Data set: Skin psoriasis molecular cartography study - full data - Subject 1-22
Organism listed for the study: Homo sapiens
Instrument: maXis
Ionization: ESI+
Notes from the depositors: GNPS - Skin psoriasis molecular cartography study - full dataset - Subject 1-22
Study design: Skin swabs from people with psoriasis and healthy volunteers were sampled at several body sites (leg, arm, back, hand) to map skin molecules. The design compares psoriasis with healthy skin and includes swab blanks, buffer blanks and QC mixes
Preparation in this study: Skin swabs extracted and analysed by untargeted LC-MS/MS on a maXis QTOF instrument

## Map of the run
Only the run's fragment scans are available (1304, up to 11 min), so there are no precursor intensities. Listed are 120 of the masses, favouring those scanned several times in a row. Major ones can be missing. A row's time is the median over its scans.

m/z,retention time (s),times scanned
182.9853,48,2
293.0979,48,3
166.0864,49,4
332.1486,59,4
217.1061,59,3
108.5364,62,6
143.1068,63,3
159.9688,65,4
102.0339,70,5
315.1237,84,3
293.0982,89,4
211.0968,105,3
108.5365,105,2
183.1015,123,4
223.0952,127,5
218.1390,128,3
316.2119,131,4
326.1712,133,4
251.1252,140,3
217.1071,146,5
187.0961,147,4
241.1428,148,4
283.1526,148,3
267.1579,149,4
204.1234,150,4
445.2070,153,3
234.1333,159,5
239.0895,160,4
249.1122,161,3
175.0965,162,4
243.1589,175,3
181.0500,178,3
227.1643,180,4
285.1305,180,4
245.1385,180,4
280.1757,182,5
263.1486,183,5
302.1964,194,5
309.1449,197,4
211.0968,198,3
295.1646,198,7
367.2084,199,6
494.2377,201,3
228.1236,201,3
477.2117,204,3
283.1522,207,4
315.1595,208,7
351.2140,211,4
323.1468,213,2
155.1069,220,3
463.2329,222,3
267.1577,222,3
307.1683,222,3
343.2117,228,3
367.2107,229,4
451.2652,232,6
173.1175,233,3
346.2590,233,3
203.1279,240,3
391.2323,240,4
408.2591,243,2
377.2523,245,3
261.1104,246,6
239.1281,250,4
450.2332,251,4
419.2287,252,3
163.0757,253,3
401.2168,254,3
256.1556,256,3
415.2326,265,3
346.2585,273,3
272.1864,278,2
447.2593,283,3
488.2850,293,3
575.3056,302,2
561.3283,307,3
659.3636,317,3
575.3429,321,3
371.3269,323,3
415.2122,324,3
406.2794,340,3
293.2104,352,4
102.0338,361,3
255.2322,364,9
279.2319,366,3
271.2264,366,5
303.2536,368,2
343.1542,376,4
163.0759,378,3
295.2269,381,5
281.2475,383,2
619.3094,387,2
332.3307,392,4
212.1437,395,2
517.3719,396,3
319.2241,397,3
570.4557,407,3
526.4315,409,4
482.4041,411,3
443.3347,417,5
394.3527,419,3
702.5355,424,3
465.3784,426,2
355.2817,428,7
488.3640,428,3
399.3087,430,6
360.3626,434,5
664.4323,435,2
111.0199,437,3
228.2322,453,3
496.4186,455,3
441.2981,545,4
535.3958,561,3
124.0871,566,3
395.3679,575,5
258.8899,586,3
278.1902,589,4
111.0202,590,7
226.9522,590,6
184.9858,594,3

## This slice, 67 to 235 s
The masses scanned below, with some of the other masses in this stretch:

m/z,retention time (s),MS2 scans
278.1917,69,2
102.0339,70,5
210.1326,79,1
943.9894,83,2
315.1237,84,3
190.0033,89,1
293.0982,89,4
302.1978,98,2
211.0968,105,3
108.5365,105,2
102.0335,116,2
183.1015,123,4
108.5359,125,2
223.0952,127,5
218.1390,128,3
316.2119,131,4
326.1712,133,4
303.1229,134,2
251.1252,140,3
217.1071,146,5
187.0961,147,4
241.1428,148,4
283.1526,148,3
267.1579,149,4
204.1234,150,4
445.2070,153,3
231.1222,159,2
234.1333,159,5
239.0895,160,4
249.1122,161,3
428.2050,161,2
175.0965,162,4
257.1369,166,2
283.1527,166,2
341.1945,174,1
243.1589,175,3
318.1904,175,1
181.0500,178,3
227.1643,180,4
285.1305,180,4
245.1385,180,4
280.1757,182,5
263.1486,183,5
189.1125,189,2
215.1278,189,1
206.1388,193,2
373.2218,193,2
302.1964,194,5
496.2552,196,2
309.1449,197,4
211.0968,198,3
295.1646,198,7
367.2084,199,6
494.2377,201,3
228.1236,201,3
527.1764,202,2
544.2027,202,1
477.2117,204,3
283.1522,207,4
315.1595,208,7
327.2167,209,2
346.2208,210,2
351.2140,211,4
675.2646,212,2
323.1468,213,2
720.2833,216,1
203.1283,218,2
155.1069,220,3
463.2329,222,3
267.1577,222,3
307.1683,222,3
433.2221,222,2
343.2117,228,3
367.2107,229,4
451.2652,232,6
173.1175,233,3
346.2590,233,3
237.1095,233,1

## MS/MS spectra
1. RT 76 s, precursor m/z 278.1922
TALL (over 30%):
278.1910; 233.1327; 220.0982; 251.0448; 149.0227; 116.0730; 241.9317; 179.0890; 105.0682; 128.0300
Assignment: Best ion formula, uncertain: C20H24N+. This scan alone may not settle the call. Some main peaks are unassigned, so the spectrum may be mixed.

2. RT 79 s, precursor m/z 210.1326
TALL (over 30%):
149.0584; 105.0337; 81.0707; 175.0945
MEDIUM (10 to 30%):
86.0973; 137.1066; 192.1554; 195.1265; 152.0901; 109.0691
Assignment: Neutral losses: H2O + NH3 to 175.0945. Low-mass fragments fit 86.0973 C5H12N+, 81.0707 C6H9+. No formula scored well. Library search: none.

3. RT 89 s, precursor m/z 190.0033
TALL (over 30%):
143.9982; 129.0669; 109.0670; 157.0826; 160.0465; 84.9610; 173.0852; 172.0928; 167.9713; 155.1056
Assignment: Neutral losses: CH2O2 to 143.9982. No formula scored well. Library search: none.

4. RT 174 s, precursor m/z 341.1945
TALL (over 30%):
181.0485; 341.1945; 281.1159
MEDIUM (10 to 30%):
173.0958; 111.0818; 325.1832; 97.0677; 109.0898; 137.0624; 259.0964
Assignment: No formula scored well. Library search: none.

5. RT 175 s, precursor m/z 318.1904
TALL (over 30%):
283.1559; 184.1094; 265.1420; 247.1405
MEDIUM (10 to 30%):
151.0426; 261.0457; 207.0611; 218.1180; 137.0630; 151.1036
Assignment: Candidate ion formulas, none certain: C15H28NO6+ 0.59. Assuming C15H28NO6+: fragment formulas: 283.1559 C15H23O5+, 265.1420 C15H21O4+, 218.1180 C13H16NO2+. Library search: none.

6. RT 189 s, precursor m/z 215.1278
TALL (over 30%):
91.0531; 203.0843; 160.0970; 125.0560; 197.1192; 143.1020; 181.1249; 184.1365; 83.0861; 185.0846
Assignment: Neutral losses: C5H8O4 to 83.0861. Low-mass fragments fit 83.0861 C6H11+. No formula scored well. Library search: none.

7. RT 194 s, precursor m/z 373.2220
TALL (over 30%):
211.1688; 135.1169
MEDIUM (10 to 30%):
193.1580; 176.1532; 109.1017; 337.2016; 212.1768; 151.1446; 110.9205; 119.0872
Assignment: C19H33O7+; most likely C19H32O7 as [M+H]+. No structure assigned. (p = 0.82).
Peaks:
337.2016 C19H29O5+ (loss of 2 H2O)
211.1688 C13H23O2+
193.1580 C13H21O+
135.1169 C10H15+
109.1017 C8H13+

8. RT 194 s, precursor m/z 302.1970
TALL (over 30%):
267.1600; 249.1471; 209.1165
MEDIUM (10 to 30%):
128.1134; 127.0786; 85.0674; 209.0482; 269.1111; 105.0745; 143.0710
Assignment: Best ion formula, uncertain: C15H28NO5+. Some main peaks are unassigned, so the spectrum may be mixed.

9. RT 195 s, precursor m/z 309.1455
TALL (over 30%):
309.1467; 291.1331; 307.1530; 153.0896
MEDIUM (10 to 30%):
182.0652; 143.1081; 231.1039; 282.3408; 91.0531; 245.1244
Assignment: Best ion formula, uncertain: C15H21N2O5+. This scan alone may not settle the call.

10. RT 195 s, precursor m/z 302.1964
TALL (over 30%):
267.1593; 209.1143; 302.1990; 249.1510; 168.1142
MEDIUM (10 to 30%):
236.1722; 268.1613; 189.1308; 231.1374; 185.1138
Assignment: Best ion formula, uncertain: C15H28NO5+.

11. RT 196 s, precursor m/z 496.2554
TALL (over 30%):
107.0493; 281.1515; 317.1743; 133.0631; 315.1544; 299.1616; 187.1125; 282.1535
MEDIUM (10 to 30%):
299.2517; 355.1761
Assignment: Best ion formula, uncertain: C25H38NO9+.

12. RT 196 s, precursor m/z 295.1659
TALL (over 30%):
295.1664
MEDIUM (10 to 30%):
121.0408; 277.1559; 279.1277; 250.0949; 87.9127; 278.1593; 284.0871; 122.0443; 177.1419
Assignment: Best ion formula, uncertain: C15H23N2O4+. This scan alone may not settle the call. Some main peaks are unassigned, so the spectrum may be mixed.

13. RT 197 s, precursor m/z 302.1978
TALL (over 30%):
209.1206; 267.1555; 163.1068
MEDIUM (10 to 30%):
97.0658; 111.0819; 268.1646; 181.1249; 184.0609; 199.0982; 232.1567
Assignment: Best ion formula, uncertain: C15H28NO5+. This scan alone may not settle the call. Some main peaks are unassigned, so the spectrum may be mixed.

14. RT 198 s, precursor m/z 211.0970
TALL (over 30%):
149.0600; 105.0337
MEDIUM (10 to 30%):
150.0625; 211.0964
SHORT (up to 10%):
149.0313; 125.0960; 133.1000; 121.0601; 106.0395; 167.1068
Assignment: Tentatively 2-(2-Hydroxyethoxy)ethyl benzoate, O=C(OCCOCCO)c1ccccc1 (C11H14O4, [M+H]+). This scan alone may not settle the call. (p = 0.52).
Peaks:
211.0964 C11H15O4+ precursor
167.1068 C10H15O2+ (loss of CO2)
149.0600 C9H9O2+ (loss of C2H6O2)
133.1000 C10H13+ (loss of CH2O4)
125.0960 C8H13O+ (loss of C3H2O3)
105.0337 C7H5O+
Structure candidates for C11H14O4 [M+H]+, most likely first:
2-(2-Hydroxyethoxy)ethyl benzoate, O=C(OCCOCCO)c1ccccc1, p=52%
2-(1-hydroxyethoxy)ethyl benzoate, CC(O)OCCOC(=O)c1ccccc1, p=3%
not listed, p=45%

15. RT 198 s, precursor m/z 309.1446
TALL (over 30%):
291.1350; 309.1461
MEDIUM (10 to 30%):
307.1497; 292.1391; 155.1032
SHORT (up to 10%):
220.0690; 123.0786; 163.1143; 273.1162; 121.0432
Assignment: C15H21N2O5+; most likely C15H20N2O5 as [M+H]+. No structure assigned. This scan alone may not settle the call. (p = 0.77).
Peaks:
309.1461 C15H21N2O5+ precursor
291.1350 C15H19N2O4+ (loss of H2O)

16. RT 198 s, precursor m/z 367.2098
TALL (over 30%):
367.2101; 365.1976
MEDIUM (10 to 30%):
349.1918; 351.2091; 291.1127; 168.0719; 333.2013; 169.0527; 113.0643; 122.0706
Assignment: Best ion formula, uncertain: C18H32NaO6+. This scan alone may not settle the call. Some main peaks are unassigned, so the spectrum may be mixed.

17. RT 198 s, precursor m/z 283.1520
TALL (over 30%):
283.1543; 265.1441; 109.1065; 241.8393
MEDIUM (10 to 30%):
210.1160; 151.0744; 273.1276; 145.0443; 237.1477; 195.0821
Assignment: Best ion formula, uncertain: C15H23O5+. This scan alone may not settle the call. Some main peaks are unassigned, so the spectrum may be mixed.

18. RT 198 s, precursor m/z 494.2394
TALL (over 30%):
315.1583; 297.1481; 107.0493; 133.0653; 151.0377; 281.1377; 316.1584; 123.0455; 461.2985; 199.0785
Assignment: Best ion formula, uncertain: C25H36NO9+. (p = 0.57).
Peaks:
316.1584 C11H26NO9+
315.1583 C19H23O4+
297.1481 C19H21O3+
281.1377 C15H21O5+
151.0377 C8H7O3+
133.0653 C9H9O+
107.0493 C7H7O+

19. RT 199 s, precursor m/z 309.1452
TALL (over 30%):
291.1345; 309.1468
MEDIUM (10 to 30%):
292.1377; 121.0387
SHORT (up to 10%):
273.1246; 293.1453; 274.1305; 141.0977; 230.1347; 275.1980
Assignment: C15H21N2O5+; most likely C15H20N2O5 as [M+H]+. No structure assigned. This scan alone may not settle the call. (p = 0.76).
Peaks:
309.1468 C15H21N2O5+ precursor
291.1345 C15H19N2O4+ (loss of H2O)
273.1246 C15H17N2O3+ (loss of 2 H2O)
121.0387 C6H5N2O+

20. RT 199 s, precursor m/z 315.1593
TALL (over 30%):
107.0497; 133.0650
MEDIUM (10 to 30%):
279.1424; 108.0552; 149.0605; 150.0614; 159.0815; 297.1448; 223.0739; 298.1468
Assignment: C19H23O4+; most likely C19H22O4 as [M+H]+. No structure assigned. (p = 0.77).
Peaks:
159.0815 C11H11O+
149.0605 C9H9O2+
133.0650 C9H9O+
107.0497 C7H7O+

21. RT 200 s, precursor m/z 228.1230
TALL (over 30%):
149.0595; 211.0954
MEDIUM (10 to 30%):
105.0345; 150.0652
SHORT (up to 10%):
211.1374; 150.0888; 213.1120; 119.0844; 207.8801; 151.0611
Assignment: Elutes with scan 14, and the two masses fit one molecule, C11H14O4, as [M+H]+ there and [M+NH4]+ here. That would make the ion C11H18NO4+.
Peaks:
211.0954 C11H15O4+ (loss of NH3)
149.0595 C9H9O2+
119.0844 C9H11+
105.0345 C7H5O+
Structure candidates for C11H14O4 [M+NH4]+, most likely first:
2-(2-Hydroxyethoxy)ethyl benzoate, O=C(OCCOCCO)c1ccccc1, p=13%
not listed, p=87%

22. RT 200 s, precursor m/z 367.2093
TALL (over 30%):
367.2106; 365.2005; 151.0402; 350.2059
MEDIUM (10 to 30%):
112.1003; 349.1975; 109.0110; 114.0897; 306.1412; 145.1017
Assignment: Best ion formula, uncertain: C18H32NaO6+. This scan alone may not settle the call.

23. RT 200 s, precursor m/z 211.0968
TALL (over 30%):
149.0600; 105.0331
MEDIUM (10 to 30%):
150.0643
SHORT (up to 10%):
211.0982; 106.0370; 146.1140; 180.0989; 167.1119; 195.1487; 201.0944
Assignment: [M+H]+ of C11H14O4, probably 2-(2-Hydroxyethoxy)ethyl benzoate, O=C(OCCOCCO)c1ccccc1. (p = 0.74). Class: Benzene and substituted derivatives. This scan alone may not settle the call.
Peaks:
211.0982 C11H15O4+ precursor
149.0600 C9H9O2+ (loss of C2H6O2)
105.0331 C7H5O+ benzoyl
Structure candidates for C11H14O4 [M+H]+, most likely first:
2-(2-Hydroxyethoxy)ethyl benzoate, O=C(OCCOCCO)c1ccccc1, p=74%
not listed, p=26%

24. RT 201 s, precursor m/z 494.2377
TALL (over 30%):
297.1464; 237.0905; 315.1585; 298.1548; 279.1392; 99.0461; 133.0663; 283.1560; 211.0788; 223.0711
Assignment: Best ion formula, uncertain: C25H36NO9+.

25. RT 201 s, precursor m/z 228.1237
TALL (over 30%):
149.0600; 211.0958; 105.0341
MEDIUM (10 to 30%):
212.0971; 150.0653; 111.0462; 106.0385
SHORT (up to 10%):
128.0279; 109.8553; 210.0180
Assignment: Appears at about the same time as scan 23, and the two masses fit one molecule, C11H14O4, as [M+H]+ there and [M+NH4]+ here. [M+NH4]+ of C11H14O4, probably 2-(2-Hydroxyethoxy)ethyl benzoate, O=C(OCCOCCO)c1ccccc1. (p = 0.72). Class: Benzene and substituted derivatives.
Peaks:
211.0958 C11H15O4+ (loss of NH3)
149.0600 C9H9O2+
105.0341 C7H5O+ benzoyl
Structure candidates for C11H14O4 [M+NH4]+, most likely first:
2-(2-Hydroxyethoxy)ethyl benzoate, O=C(OCCOCCO)c1ccccc1, p=72%
not listed, p=28%

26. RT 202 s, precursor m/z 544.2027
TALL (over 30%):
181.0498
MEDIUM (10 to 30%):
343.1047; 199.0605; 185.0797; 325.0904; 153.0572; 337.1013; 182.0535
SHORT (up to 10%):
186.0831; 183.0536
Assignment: Tentatively COc1cc(C(=O)OCC2OC(Oc3cc(OC)c(OC)c(OC)c3)C(O)C(O)C2O)cc(OC)c1O or a related isomer (C24H30O13, [M+NH4]+). (p = 0.51). Class: Tannins.
Peaks:
343.1047 C15H19O9+
337.1013 C12H19NO10+•
325.0904 C15H17O8+
199.0605 C9H11O5+
185.0797 C9H13O4+
181.0498 C9H9O4+
153.0572 C11H7N+•
Structure candidates for C24H30O13 [M+NH4]+, most likely first:
COc1cc(C(=O)OCC2OC(Oc3cc(OC)c(OC)c(OC)c3)C(O)C(O)C2O)cc(OC)c1O, p=19%
COc1cc(OC)c(OC2OC(COC(=O)c3cc(OC)c(O)c(OC)c3)C(O)C(O)C2O)c(OC)c1 (in silico), p=5%
not listed, p=76%

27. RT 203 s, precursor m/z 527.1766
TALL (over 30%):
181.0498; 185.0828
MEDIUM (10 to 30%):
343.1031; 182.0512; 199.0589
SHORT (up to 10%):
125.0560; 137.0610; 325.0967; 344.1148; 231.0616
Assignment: Comes out with scan 26, and together they fit one molecule, C24H30O13, as [M+NH4]+ there and [M+H]+ here. The ion is then C24H31O13+.
Peaks:
343.1031 C15H19O9+
199.0589 C9H11O5+
181.0498 C9H9O4+
Structure candidates for C24H30O13 [M+H]+, most likely first:
COc1cc(C(=O)OCC2OC(Oc3cc(OC)c(OC)c(OC)c3)C(O)C(O)C2O)cc(OC)c1O, p=11%
COc1cc(OC)c(OC2OC(COC(=O)c3cc(OC)c(O)c(OC)c3)C(O)C(O)C2O)c(OC)c1 (in silico), p=10%
not listed, p=79%

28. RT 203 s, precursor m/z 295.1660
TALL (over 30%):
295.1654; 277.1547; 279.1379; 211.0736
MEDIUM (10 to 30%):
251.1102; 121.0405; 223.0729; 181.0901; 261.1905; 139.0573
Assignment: Best ion formula, uncertain: C15H23N2O4+. This scan alone may not settle the call. Some main peaks are unassigned, so the spectrum may be mixed.

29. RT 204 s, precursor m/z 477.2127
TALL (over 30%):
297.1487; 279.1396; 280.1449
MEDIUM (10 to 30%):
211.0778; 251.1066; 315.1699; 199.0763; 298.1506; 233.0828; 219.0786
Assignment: Best ion formula, uncertain: C25H33O9+. (p = 0.79).
Peaks:
297.1487 C19H21O3+
279.1396 C19H19O2+
251.1066 C17H15O2+
219.0786 C16H11O+
199.0763 C13H11O2+
Structure candidates for C25H32O9 [M+H]+, most likely first:
OCC1OC(OC2CCc3ccc(O)c(c3)-c3cc(ccc3O)CCC(O)C2)C(O)C(O)C1O, p=13%
not listed, p=87%

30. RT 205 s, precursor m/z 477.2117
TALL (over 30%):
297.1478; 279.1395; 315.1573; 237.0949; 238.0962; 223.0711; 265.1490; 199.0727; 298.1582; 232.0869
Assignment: Best ion formula, uncertain: C25H33O9+.

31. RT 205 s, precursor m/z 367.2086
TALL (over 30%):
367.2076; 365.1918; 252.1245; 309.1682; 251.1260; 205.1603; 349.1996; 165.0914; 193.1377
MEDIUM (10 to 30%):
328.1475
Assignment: Best ion formula, uncertain: C18H32NaO6+. This scan alone may not settle the call.

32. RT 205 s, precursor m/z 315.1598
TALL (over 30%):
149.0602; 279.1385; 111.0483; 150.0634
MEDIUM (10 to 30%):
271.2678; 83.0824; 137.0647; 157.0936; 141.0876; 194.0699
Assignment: Best ion formula, uncertain: C19H23O4+. Some main peaks are unassigned, so the spectrum may be mixed.

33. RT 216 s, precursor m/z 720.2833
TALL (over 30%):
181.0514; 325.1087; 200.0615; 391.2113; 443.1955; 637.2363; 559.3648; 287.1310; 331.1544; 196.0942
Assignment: Best ion formula, uncertain: C35H46NO15+. This scan alone may not settle the call. (p = 0.83).
Peaks:
637.2363 C30H39NO14+•
443.1955 C24H29NO7+•
391.2113 C22H31O6+
331.1544 C19H23O5+
325.1087 C19H17O5+
287.1310 C20H17NO+•
181.0514 C12H7NO+•

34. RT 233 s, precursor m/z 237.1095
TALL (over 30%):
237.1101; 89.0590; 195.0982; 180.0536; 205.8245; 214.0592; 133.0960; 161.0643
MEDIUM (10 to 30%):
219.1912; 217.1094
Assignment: The ion is C11H18NaO4+. This ion alone may not settle the call.

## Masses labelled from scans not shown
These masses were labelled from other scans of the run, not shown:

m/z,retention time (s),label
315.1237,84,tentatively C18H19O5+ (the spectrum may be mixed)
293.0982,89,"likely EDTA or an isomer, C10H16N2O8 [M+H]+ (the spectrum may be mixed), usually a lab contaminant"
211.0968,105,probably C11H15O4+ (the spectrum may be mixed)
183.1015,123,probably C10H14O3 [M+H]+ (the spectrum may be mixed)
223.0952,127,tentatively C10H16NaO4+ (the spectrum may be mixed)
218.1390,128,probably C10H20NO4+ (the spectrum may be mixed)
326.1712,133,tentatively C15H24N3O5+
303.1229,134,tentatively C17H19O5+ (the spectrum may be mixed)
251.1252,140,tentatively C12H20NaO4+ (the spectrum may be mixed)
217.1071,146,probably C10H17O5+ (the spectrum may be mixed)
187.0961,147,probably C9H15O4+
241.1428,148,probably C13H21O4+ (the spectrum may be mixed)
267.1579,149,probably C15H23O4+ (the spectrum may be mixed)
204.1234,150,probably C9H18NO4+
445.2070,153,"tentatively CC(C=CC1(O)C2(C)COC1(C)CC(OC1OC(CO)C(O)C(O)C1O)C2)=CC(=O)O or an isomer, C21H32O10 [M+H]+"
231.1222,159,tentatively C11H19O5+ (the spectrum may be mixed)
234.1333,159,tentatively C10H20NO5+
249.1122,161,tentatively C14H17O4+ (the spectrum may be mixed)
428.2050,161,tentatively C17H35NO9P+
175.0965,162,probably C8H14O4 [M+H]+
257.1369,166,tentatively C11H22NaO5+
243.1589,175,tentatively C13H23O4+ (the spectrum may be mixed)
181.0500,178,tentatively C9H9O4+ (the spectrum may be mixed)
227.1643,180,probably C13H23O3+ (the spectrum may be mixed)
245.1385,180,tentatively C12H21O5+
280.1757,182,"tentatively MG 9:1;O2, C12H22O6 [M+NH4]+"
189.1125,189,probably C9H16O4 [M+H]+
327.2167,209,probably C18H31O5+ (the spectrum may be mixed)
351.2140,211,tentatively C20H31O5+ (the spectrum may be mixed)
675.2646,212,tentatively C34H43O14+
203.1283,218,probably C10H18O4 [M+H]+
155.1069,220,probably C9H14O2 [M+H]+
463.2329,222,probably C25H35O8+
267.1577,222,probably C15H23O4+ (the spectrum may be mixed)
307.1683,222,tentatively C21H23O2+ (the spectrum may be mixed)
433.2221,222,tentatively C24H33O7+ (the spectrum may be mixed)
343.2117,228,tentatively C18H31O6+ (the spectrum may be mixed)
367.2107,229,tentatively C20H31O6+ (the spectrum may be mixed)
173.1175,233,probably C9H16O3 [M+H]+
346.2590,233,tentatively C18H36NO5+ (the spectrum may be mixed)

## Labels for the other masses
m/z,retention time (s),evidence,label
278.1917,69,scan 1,tentatively C20H24N+ (the spectrum may be mixed)
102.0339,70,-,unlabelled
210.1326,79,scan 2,unlabelled
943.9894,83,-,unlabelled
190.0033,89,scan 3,unlabelled
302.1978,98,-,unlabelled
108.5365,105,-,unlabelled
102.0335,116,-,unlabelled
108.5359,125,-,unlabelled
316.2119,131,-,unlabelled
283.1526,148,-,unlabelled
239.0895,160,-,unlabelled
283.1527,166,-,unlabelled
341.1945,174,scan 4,unlabelled
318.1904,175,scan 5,unlabelled
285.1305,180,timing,probably [M+Na]+ of the molecule that gives 280.1757 (tentatively MG 9:1;O2)
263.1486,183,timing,probably [M+H]+ of the molecule that gives 280.1757 (tentatively MG 9:1;O2)
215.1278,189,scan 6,unlabelled
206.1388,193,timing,probably [M+NH4]+ of the molecule that gives 189.1125 (C9H16O4)
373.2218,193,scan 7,probably C19H32O7 [M+H]+
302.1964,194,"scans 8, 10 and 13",tentatively C15H28NO5+ (the spectrum may be mixed)
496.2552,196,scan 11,tentatively C25H38NO9+
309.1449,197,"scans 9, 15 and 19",probably C15H20N2O5 [M+H]+
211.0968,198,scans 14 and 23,"likely 2-(2-Hydroxyethoxy)ethyl benzoate, C11H14O4 [M+H]+, usually a lab contaminant"
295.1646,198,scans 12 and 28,tentatively C15H23N2O4+ (the spectrum may be mixed)
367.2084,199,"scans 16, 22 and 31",tentatively C18H32NaO6+ (the spectrum may be mixed)
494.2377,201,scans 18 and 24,tentatively C25H36NO9+
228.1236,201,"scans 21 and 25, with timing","probably [M+NH4]+ of the molecule that gives 211.0968 (likely 2-(2-Hydroxyethoxy)ethyl benzoate), usually a lab contaminant"
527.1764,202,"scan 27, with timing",probably [M+H]+ of the molecule that gives 544.2027 (C24H30O13)
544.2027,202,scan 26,"tentatively COc1cc(C(=O)OCC2OC(Oc3cc(OC)c(OC)c(OC)c3)C(O)C(O)C2O)cc(OC)c1O or an isomer, C24H30O13 [M+NH4]+"
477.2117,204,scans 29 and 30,tentatively C25H33O9+
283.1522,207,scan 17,tentatively C15H23O5+ (the spectrum may be mixed)
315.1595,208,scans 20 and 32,probably C19H22O4 [M+H]+
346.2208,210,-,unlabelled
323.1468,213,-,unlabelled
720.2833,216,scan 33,tentatively C35H46NO15+
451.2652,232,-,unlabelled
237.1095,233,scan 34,probably C11H18NaO4+

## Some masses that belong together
- At 182 s, 3 masses probably come from one molecule, tentatively MG 9:1;O2 (C12H22O6): 280.1757 [M+NH4]+, 263.1486 [M+H]+ and 285.1305 [M+Na]+.
- At 189 s, 2 masses probably come from one molecule, C9H16O4: 189.1125 [M+H]+ and 206.1388 [M+NH4]+.
- At 198 s, 2 masses probably come from one molecule, likely 2-(2-Hydroxyethoxy)ethyl benzoate (C11H14O4), usually a lab contaminant: 211.0968 [M+H]+ and 228.1236 [M+NH4]+.
- At 202 s, 2 masses probably come from one molecule, tentatively COc1cc(C(=O)OCC2OC(Oc3cc(OC)c(OC)c(OC)c3)C(O)C(O)C2O)cc(OC)c1O or an isomer (C24H30O13): 544.2027 [M+NH4]+ and 527.1764 [M+H]+.